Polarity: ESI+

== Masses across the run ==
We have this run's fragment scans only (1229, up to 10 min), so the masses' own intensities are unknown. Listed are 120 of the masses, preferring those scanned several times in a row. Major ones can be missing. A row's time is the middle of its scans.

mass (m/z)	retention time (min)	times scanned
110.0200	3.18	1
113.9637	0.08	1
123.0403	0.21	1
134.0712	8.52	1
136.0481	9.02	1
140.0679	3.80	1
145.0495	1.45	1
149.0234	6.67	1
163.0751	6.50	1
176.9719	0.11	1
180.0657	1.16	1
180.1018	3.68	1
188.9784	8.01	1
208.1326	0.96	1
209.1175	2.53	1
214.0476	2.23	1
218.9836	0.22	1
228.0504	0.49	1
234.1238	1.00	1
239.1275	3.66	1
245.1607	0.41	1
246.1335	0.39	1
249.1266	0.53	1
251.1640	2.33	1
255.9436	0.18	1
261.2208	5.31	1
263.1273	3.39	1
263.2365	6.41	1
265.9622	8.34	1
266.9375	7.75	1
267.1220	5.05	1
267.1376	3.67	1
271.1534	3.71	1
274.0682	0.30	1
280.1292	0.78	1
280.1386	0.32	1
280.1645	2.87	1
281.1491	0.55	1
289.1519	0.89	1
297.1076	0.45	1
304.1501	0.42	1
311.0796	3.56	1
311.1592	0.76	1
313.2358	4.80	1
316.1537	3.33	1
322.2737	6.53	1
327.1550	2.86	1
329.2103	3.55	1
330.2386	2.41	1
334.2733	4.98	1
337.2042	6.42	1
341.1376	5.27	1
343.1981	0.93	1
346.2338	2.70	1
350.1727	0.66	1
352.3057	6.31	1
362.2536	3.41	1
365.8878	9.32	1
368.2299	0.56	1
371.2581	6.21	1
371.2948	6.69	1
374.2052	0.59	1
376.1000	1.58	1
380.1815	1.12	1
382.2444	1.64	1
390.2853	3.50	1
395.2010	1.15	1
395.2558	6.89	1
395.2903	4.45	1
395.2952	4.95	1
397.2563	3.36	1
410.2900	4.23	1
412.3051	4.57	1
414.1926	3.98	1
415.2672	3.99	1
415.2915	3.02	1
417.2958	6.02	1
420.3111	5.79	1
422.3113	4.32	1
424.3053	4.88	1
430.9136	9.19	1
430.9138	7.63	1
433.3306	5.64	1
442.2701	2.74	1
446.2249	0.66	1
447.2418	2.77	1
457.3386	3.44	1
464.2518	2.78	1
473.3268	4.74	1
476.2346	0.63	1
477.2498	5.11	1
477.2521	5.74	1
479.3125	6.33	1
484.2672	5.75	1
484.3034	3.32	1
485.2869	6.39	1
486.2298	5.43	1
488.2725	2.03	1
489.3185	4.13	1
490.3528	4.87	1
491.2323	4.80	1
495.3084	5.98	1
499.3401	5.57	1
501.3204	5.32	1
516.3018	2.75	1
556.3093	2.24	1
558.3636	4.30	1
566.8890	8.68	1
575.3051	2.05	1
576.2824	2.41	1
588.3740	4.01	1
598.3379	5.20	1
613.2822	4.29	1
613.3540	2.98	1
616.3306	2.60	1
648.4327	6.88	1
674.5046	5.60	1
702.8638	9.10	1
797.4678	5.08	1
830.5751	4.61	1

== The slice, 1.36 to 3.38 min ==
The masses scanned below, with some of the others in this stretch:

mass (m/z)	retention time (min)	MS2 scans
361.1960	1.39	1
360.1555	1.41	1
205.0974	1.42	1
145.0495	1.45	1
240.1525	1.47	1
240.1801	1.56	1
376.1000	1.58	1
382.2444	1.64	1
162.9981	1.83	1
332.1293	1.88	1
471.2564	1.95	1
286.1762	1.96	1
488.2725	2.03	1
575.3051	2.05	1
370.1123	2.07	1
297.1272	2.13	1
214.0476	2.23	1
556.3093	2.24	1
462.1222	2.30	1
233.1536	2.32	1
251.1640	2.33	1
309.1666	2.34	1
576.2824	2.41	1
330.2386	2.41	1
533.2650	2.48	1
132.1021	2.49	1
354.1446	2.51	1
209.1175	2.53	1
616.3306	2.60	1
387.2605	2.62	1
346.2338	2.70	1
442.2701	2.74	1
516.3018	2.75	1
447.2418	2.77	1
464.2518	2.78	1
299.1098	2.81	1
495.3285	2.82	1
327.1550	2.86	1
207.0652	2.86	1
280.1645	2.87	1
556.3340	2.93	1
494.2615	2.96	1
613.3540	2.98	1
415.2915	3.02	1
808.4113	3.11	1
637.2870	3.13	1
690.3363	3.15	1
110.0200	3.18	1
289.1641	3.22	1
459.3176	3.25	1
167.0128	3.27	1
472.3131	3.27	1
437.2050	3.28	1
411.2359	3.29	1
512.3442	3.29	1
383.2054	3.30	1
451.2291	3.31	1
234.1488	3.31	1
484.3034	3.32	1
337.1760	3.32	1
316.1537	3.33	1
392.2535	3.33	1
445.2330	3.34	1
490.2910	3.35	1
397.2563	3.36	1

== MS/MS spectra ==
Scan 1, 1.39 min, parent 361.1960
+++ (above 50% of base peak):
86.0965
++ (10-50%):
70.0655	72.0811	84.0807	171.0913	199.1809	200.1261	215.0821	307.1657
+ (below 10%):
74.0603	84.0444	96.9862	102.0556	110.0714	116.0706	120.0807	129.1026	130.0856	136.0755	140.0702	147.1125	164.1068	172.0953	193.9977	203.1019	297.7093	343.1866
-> Likely formula C16H28N2O7 ([M+H]+, ion C16H29N2O7+). A better scan would help confirm this.
Fragment ions:
343.1866 C16H27N2O6+ (loss of H2O)
307.1657 C16H23N2O4+ (loss of 3 H2O)
203.1019 C8H15N2O4+
199.1809 C11H23N2O+
171.0913 C11H11N2+
164.1068 C10H14NO+
147.1125 C6H15N2O2+
140.0702 C7H10NO2+
136.0755 C8H10NO+
130.0856 C6H12NO2+
129.1026 C6H13N2O+
120.0807 C8H10N+
116.0706 C5H10NO2+
102.0556 C4H8NO2+
86.0965 C5H12N+
84.0807 C5H10N+
84.0444 C4H6NO+
74.0603 C3H8NO+
72.0811 C4H10N+
70.0655 C4H8N+

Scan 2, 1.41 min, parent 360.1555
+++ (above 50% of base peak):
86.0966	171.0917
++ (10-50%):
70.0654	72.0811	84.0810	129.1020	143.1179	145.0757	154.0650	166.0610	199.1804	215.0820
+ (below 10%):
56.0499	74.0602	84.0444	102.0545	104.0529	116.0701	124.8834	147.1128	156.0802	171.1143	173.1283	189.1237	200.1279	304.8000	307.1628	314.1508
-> Likely formula C18H21N3O5 ([M+H]+, ion C18H22N3O5+).
Structure candidates for C18H21N3O5 [M+H]+, most likely first:
CC(C)C(NC(=O)C1Cc2c([nH]c3ccccc23)C(C(=O)O)N1)C(=O)O (in silico) (0.10)
none of these (0.90)
Fragment ions:
314.1508 C17H20N3O3+ (loss of CH2O2)
215.0820 C12H11N2O2+
200.1279 C10H18NO3+
189.1237 C8H17N2O3+
173.1283 C8H17N2O2+
171.0917 C11H11N2+
166.0610 C7H8N3O2+
156.0802 C11H10N+
154.0650 C11H8N+
147.1128 C6H15N2O2+
145.0757 C9H9N2+
143.1179 C7H15N2O+
129.1020 C6H13N2O+
116.0701 C5H10NO2+
102.0545 C4H8NO2+
86.0966 C5H12N+
84.0810 C5H10N+
84.0444 C4H6NO+
74.0602 C3H8NO+
72.0811 C4H10N+
70.0654 C4H8N+
56.0499 C3H6N+

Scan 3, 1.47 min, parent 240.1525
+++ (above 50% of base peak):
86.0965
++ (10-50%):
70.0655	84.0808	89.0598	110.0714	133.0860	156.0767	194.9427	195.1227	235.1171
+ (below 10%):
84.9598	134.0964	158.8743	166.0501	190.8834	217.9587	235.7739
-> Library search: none. No formula scored well. Low-mass fragments fit 134.0964 C9H12N+, 110.0714 C5H8N3+, 86.0965 C5H12N+, 84.0808 C5H10N+, 70.0655 C4H8N+. Possible markers: 110.0714 (histidine immonium), 86.0965 (leucine or isoleucine immonium), 70.0655 (proline immonium).

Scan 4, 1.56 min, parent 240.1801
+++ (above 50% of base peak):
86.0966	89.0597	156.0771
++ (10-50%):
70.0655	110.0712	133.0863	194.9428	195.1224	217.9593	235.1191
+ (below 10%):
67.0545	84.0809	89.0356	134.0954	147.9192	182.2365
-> Tentative composition C10H26NO5+. A better scan would help confirm this.
Fragment ions:
195.1224 C8H19O5+ (loss of C2H7N)
89.0597 C4H9O2+
67.0545 C5H7+

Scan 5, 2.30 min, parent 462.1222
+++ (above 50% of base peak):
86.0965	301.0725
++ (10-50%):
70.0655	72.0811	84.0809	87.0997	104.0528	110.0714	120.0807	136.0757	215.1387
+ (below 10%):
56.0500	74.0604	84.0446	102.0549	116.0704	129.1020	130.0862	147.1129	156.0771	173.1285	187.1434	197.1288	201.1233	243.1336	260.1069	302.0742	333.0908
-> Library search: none. Formula candidates: C23H20N5O4S+ 0.08. Low-mass fragments fit 173.1285 C8H17N2O2+, 136.0757 C8H10NO+, 120.0807 C8H10N+, 110.0714 C5H8N3+, 86.0965 C5H12N+, 84.0809 C5H10N+, 84.0446 C4H6NO+, 72.0811 C4H10N+, 70.0655 C4H8N+, 56.0500 C3H6N+. Possible markers: 120.0807 (phenylalanine immonium), 86.0965 (leucine or isoleucine immonium), 84.0809 (lysine or pipecolate immonium).

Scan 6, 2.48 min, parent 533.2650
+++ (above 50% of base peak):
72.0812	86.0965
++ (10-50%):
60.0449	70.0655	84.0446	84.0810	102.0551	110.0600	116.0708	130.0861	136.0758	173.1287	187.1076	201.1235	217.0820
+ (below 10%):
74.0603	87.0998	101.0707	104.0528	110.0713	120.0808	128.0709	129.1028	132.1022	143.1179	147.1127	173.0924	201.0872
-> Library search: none. Formula candidates: C31H37N2O6+ 0.23. Low-mass fragments fit 173.1287 C8H17N2O2+, 173.0924 C7H13N2O3+, 147.1127 C6H15N2O2+, 143.1179 C7H15N2O+, 136.0758 C8H10NO+, 129.1028 C6H13N2O+, 128.0709 C6H10NO2+, 120.0808 C8H10N+, 116.0708 C5H10NO2+, 110.0713 C5H8N3+, 110.0600 C6H8NO+, 102.0551 C4H8NO2+, 101.0707 C4H9N2O+, 86.0965 C5H12N+, 84.0810 C5H10N+, 84.0446 C4H6NO+, 74.0603 C3H8NO+, 72.0812 C4H10N+, 70.0655 C4H8N+, 60.0449 C2H6NO+. Possible markers: 136.0758 (tyrosine immonium), 86.0965 (leucine or isoleucine immonium), 84.0810 (lysine or pipecolate immonium).

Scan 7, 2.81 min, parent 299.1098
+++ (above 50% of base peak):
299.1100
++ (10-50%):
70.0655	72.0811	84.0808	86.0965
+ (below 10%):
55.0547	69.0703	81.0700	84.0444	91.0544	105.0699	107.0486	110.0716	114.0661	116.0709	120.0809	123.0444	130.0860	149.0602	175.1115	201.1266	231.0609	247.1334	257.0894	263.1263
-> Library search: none. Formula candidates: C10H15N6O5+ 0.27. Low-mass fragments fit 123.0444 C7H7O2+, 120.0809 C8H10N+, 116.0709 C5H10NO2+, 114.0661 C4H8N3O+, 105.0699 C8H9+, 91.0544 C7H7+, 86.0965 C5H12N+, 84.0808 C5H10N+, 84.0444 C4H6NO+, 81.0700 C6H9+, 72.0811 C4H10N+, 70.0655 C4H8N+, 69.0703 C5H9+, 55.0547 C4H7+. Possible markers: 120.0809 (phenylalanine immonium), 86.0965 (leucine or isoleucine immonium), 84.0808 (lysine or pipecolate immonium).

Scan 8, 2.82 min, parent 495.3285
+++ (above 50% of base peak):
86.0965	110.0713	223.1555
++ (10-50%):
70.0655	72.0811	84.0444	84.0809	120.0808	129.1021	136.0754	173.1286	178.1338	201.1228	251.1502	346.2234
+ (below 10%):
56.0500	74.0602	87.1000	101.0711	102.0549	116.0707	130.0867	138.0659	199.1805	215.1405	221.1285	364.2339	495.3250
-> Likely formula C24H42N6O5 ([M+H]+, ion C24H43N6O5+).
Fragment ions:
495.3250 precursor
364.2339 C18H30N5O3+
346.2234 C18H28N5O2+
251.1502 C12H19N4O2+
223.1555 C11H19N4O+
221.1285 C12H17N2O2+
201.1228 C9H17N2O3+
199.1805 C11H23N2O+
178.1338 C10H16N3+
173.1286 C8H17N2O2+
138.0659 C6H8N3O+
136.0754 C8H10NO+
130.0867 C6H12NO2+
129.1021 C6H13N2O+
120.0808 C8H10N+
116.0707 C5H10NO2+
110.0713 C5H8N3+
102.0549 C4H8NO2+
101.0711 C4H9N2O+
86.0965 C5H12N+
84.0809 C5H10N+
84.0444 C4H6NO+
74.0602 C3H8NO+
72.0811 C4H10N+
70.0655 C4H8N+

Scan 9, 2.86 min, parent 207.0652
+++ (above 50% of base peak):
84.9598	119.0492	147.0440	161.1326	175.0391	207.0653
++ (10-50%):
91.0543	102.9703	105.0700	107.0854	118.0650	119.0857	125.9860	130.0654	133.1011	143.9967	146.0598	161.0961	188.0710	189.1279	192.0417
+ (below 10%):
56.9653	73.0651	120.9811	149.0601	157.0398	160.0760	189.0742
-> [M+H-H2O]+ of C11H12O5; probably Sinapic acid, COc1cc(C=CC(=O)O)cc(OC)c1O or a near isomer. Likely class: Cinnamic acids and derivatives.
Structure candidates for C11H12O5 [M+H-H2O]+, most likely first:
Sinapic acid, COc1cc(C=CC(=O)O)cc(OC)c1O (0.40)
none of these (0.60)
Fragment ions:
207.0653 precursor
192.0417 C10H8O4+•
175.0391 C10H7O3+ (loss of CH4O)
149.0601 C9H9O2+ (loss of C2H2O2)
147.0440 C9H7O2+ (loss of C2H4O2)
119.0857 C9H11+ (loss of C2O4)
119.0492 C8H7O+ (loss of C3H4O3)
107.0854 C8H11+ (loss of C3O4)
105.0700 C8H9+
91.0543 C7H7+

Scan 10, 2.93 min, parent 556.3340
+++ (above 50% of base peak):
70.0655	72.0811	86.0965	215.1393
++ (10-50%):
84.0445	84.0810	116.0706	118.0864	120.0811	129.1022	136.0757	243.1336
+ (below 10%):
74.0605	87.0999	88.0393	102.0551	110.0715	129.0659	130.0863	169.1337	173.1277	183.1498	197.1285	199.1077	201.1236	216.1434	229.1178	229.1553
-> Tentative composition C26H46N5O8+.
Fragment ions:
243.1336 C11H19N2O4+
229.1553 C11H21N2O3+
229.1178 C10H17N2O4+
215.1393 C10H19N2O3+
197.1285 C10H17N2O2+
183.1498 C10H19N2O+
173.1277 C8H17N2O2+
169.1337 C9H17N2O+
136.0757 C8H10NO+
130.0863 C6H12NO2+
129.1022 C6H13N2O+
129.0659 C5H9N2O2+
120.0811 C8H10N+
118.0864 C5H12NO2+
116.0706 C5H10NO2+
110.0715 C5H8N3+
102.0551 C4H8NO2+
88.0393 C3H6NO2+
86.0965 C5H12N+
84.0810 C5H10N+
84.0445 C4H6NO+
72.0811 C4H10N+
70.0655 C4H8N+

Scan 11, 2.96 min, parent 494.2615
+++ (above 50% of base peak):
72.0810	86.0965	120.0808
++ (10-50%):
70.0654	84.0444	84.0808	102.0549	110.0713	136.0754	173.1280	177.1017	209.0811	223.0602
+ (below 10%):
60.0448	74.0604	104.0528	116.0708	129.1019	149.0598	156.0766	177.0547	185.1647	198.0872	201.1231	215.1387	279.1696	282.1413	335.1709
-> Tentative composition C23H36N5O7+.
Fragment ions:
335.1709 C16H23N4O4+
282.1413 C8H20N5O6+
279.1696 C15H23N2O3+
223.0602 C11H11O5+
215.1387 C10H19N2O3+
209.0811 C11H13O4+
201.1231 C9H17N2O3+
198.0872 C8H12N3O3+
177.1017 C10H13N2O+
177.0547 C10H9O3+
173.1280 C8H17N2O2+
149.0598 C9H9O2+
136.0754 C8H10NO+
129.1019 C6H13N2O+
120.0808 C8H10N+
110.0713 C5H8N3+
102.0549 C4H8NO2+
86.0965 C5H12N+
84.0808 C5H10N+
84.0444 C4H6NO+
74.0604 C3H8NO+
72.0810 C4H10N+
70.0654 C4H8N+
60.0448 C2H6NO+

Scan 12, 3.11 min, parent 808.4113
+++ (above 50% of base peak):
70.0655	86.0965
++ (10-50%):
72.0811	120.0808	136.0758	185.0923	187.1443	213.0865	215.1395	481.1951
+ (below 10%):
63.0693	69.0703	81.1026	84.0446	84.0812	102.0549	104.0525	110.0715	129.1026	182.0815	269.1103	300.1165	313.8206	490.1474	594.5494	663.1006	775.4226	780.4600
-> Likely formula C37H57N7O13 ([M+H]+, ion C37H58N7O13+).
Fragment ions:
269.1103 C7H17N4O7+
215.1395 C10H19N2O3+
213.0865 C9H13N2O4+
187.1443 C9H19N2O2+
185.0923 C8H13N2O3+
182.0815 C9H12NO3+
136.0758 C8H10NO+
129.1026 C6H13N2O+
120.0808 C8H10N+
110.0715 C5H8N3+
102.0549 C4H8NO2+
86.0965 C5H12N+
84.0812 C5H10N+
84.0446 C4H6NO+
72.0811 C4H10N+
70.0655 C4H8N+

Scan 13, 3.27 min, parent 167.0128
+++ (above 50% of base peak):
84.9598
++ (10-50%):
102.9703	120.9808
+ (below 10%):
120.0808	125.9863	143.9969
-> Likely inorganic or metal-containing ion.

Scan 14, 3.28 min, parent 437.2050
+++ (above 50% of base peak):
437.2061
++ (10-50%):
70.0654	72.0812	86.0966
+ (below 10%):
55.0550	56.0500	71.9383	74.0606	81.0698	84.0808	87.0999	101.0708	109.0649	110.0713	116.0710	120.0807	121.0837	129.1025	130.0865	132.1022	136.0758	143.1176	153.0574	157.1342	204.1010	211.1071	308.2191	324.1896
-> Likely formula C23H30N2O5 ([M+Na]+, ion C23H30N2NaO5+). This ion alone may not settle the call.
Fragment ions:
437.2061 precursor
157.1342 C8H17N2O+
136.0758 C8H10NO+
132.1022 C6H14NO2+
130.0865 C6H12NO2+
129.1025 C6H13N2O+
120.0807 C8H10N+
116.0710 C5H10NO2+
86.0966 C5H12N+
84.0808 C5H10N+
72.0812 C4H10N+
70.0654 C4H8N+

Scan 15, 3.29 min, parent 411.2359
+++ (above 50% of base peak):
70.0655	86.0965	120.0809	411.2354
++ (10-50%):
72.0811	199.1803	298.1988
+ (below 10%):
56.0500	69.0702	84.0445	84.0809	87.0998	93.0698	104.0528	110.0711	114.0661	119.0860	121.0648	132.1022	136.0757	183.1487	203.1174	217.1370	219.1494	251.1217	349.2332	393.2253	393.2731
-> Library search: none. Formula candidates: C18H31N6O5+ 0.09. Low-mass fragments fit 120.0809 C8H10N+, 110.0711 C5H8N3+, 86.0965 C5H12N+, 84.0809 C5H10N+, 84.0445 C4H6NO+, 72.0811 C4H10N+, 70.0655 C4H8N+. Possible markers: 120.0809 (phenylalanine immonium), 86.0965 (leucine or isoleucine immonium), 70.0655 (proline immonium).

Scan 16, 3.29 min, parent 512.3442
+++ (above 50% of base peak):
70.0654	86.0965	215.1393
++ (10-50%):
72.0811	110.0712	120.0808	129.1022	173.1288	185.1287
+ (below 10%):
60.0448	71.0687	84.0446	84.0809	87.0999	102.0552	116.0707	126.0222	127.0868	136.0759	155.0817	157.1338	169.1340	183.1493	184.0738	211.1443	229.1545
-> Tentative composition C25H46N5O6+.
Fragment ions:
229.1545 C11H21N2O3+
215.1393 C10H19N2O3+
185.1287 C9H17N2O2+
183.1493 C10H19N2O+
173.1288 C8H17N2O2+
157.1338 C8H17N2O+
155.0817 C7H11N2O2+
136.0759 C8H10NO+
129.1022 C6H13N2O+
120.0808 C8H10N+
110.0712 C5H8N3+
86.0965 C5H12N+
84.0809 C5H10N+
72.0811 C4H10N+
70.0654 C4H8N+

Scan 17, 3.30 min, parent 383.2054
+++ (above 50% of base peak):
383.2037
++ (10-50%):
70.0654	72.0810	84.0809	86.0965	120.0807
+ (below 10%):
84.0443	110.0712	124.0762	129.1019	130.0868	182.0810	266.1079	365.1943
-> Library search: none. Formula candidates: C14H32N4O6P+ 0.34. Losses from the precursor: H2O to 365.1943. Low-mass fragments fit 130.0868 C6H12NO2+, 124.0762 C7H10NO+, 120.0807 C8H10N+, 110.0712 C5H8N3+, 86.0965 C5H12N+, 84.0809 C5H10N+, 84.0443 C4H6NO+, 72.0810 C4H10N+, 70.0654 C4H8N+. Possible markers: 120.0807 (phenylalanine immonium), 86.0965 (leucine or isoleucine immonium), 84.0809 (lysine or pipecolate immonium).

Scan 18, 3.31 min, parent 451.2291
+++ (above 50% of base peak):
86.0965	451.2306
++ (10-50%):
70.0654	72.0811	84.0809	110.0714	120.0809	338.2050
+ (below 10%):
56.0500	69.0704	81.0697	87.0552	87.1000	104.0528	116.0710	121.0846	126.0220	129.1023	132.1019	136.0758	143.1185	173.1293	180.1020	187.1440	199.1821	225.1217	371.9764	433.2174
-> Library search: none. Formula candidates: C20H31N6O6+ 0.23. Low-mass fragments fit 136.0758 C8H10NO+, 132.1019 C6H14NO2+, 120.0809 C8H10N+, 110.0714 C5H8N3+, 86.0965 C5H12N+, 84.0809 C5H10N+, 72.0811 C4H10N+, 70.0654 C4H8N+. Possible markers: 120.0809 (phenylalanine immonium), 86.0965 (leucine or isoleucine immonium), 70.0654 (proline immonium).

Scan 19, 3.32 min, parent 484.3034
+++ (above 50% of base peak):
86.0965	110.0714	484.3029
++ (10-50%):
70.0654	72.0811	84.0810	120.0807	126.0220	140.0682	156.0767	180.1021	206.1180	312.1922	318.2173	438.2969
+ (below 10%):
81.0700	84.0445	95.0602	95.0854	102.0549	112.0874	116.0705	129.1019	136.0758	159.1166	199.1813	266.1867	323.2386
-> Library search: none. Formula candidates: C24H42N3O7+ 0.12. Losses from the precursor: CH2O2 to 438.2969. Low-mass fragments fit 159.1166 C12H15+, 156.0767 C6H10N3O2+, 136.0758 C8H10NO+, 120.0807 C8H10N+, 116.0705 C5H10NO2+, 110.0714 C5H8N3+, 102.0549 C4H8NO2+, 95.0854 C7H11+, 95.0602 C5H7N2+, 86.0965 C5H12N+, 84.0810 C5H10N+, 84.0445 C4H6NO+, 81.0700 C6H9+, 72.0811 C4H10N+, 70.0654 C4H8N+. Possible markers: 120.0807 (phenylalanine immonium), 110.0714 (histidine immonium), 86.0965 (leucine or isoleucine immonium).

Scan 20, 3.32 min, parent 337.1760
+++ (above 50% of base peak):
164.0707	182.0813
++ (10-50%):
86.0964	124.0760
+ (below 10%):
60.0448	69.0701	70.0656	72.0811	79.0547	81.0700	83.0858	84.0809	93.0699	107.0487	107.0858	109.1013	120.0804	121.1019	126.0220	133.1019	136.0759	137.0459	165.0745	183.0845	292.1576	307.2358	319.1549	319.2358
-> Tentative composition C17H25N2O5+. This ion alone may not settle the call.
Fragment ions:
182.0813 C9H12NO3+
164.0707 C9H10NO2+
136.0759 C8H10NO+
124.0760 C7H10NO+
109.1013 C8H13+
86.0964 C5H12N+
81.0700 C6H9+
72.0811 C4H10N+
70.0656 C4H8N+
69.0701 C5H9+

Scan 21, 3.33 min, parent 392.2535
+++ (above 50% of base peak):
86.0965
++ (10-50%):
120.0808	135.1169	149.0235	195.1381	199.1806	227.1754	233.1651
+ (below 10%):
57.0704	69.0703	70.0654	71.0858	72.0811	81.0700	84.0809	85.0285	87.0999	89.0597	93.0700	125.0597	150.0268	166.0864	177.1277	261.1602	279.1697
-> [M+H]+ of C21H33N3O4; a weak lead is Leu-Leu-Phe, CC(C)CC(N)C(=O)NC(CC(C)C)C(=O)NC(Cc1ccccc1)C(=O)O or something close to it. Likely class: Polypeptides.
Structure candidates for C21H33N3O4 [M+H]+, most likely first:
Leu-Leu-Phe, CC(C)CC(N)C(=O)NC(CC(C)C)C(=O)NC(Cc1ccccc1)C(=O)O (0.21)
Ile-Leu-Phe, CCC(C)C(N)C(=O)NC(CC(C)C)C(=O)NC(Cc1ccccc1)C(=O)O (0.05)
Leu-Ile-Phe, CCC(C)C(NC(=O)C(N)CC(C)C)C(=O)NC(Cc1ccccc1)C(=O)O (0.05)
Ile-Ile-Phe, CCC(C)C(N)C(=O)NC(C(=O)NC(Cc1ccccc1)C(=O)O)C(C)CC (0.04)
none of these (0.65)
Fragment ions:
279.1697 C15H23N2O3+
233.1651 C14H21N2O+
227.1754 C12H23N2O2+
199.1806 C11H23N2O+
195.1381 C12H19O2+
177.1277 C12H17O+
166.0864 C9H12NO2+
149.0235 C8H5O3+
135.1169 C10H15+
120.0808 C8H10N+
86.0965 C5H12N+
72.0811 C4H10N+
71.0858 C5H11+
70.0654 C4H8N+

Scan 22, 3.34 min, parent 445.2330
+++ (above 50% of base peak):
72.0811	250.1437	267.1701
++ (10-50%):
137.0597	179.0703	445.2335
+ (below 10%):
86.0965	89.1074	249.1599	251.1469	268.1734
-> Tentatively JBIR-94, COc1cc(CCC(=O)NCCCCNC(=O)CCc2ccc(O)c(OC)c2)ccc1O (C24H32N2O6, [M+H]+). Likely class: Phenols.
Structure candidates for C24H32N2O6 [M+H]+, most likely first:
JBIR-94, COc1cc(CCC(=O)NCCCCNC(=O)CCc2ccc(O)c(OC)c2)ccc1O (0.70)
none of these (0.30)
Fragment ions:
445.2335 precursor
267.1701 C14H23N2O3+
250.1437 C14H20NO3+
249.1599 C14H21N2O2+
179.0703 C10H11O3+
137.0597 C8H9O2+
86.0965 C5H12N+
72.0811 C4H10N+

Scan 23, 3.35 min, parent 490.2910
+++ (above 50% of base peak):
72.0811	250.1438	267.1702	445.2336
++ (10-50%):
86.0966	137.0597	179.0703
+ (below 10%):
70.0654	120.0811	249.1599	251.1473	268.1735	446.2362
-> Tentative composition C26H40N3O6+.
Fragment ions:
445.2336 C24H33N2O6+ (loss of C2H7N)
267.1702 C14H23N2O3+
250.1438 C14H20NO3+
249.1599 C14H21N2O2+
179.0703 C10H11O3+
137.0597 C8H9O2+
120.0811 C8H10N+
86.0966 C5H12N+
72.0811 C4H10N+
70.0654 C4H8N+

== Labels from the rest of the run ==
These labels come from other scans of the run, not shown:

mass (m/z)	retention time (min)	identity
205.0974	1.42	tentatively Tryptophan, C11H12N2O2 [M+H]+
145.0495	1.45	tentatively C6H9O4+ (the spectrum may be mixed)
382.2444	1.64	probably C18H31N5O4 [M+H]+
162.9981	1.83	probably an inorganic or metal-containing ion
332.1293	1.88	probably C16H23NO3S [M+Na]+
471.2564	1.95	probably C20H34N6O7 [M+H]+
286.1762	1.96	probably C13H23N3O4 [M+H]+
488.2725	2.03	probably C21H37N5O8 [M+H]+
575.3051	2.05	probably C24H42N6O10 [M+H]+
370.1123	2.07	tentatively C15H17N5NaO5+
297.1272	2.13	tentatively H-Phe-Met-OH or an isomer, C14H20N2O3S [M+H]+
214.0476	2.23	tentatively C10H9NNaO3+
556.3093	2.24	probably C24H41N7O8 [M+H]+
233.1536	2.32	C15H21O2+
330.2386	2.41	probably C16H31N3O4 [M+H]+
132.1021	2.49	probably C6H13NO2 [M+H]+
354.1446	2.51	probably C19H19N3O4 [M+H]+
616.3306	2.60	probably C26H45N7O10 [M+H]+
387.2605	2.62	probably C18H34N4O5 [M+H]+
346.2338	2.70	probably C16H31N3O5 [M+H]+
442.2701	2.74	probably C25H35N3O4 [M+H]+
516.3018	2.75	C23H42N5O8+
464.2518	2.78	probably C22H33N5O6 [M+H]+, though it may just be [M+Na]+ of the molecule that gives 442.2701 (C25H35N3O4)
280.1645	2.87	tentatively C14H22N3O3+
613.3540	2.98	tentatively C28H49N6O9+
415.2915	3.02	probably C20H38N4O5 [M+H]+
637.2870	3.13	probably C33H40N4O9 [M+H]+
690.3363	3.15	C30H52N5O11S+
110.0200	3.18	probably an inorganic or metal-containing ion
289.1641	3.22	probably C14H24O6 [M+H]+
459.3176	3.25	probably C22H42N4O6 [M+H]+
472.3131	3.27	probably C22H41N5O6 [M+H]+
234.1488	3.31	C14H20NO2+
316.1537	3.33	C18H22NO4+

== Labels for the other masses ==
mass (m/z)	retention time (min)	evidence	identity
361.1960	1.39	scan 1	probably C16H28N2O7 [M+H]+
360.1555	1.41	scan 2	probably C18H21N3O5 [M+H]+
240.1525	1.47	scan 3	unknown
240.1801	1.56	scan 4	tentatively C10H26NO5+
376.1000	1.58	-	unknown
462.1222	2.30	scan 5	unknown
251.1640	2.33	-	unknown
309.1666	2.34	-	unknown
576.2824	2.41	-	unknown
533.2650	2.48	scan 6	unknown
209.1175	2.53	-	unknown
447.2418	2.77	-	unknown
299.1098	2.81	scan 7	unknown
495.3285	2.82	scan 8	probably C24H42N6O5 [M+H]+
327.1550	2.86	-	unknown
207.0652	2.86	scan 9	likely Sinapic acid or an isomer, C11H12O5 [M+H-H2O]+
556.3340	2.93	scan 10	tentatively C26H46N5O8+
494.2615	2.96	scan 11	tentatively C23H36N5O7+
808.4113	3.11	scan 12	probably C37H57N7O13 [M+H]+
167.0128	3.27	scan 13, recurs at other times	probably an inorganic or metal-containing ion (perhaps background, or a peak's tail)
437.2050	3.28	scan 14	probably C23H30N2O5 [M+Na]+
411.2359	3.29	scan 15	unknown
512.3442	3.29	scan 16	tentatively C25H46N5O6+
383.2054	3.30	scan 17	unknown
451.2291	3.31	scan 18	unknown
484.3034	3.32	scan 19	unknown
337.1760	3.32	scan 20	tentatively C17H25N2O5+
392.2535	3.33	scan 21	tentatively Leu-Leu-Phe or an isomer, C21H33N3O4 [M+H]+
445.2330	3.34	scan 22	tentatively JBIR-94, C24H32N2O6 [M+H]+
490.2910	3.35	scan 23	tentatively C26H40N3O6+
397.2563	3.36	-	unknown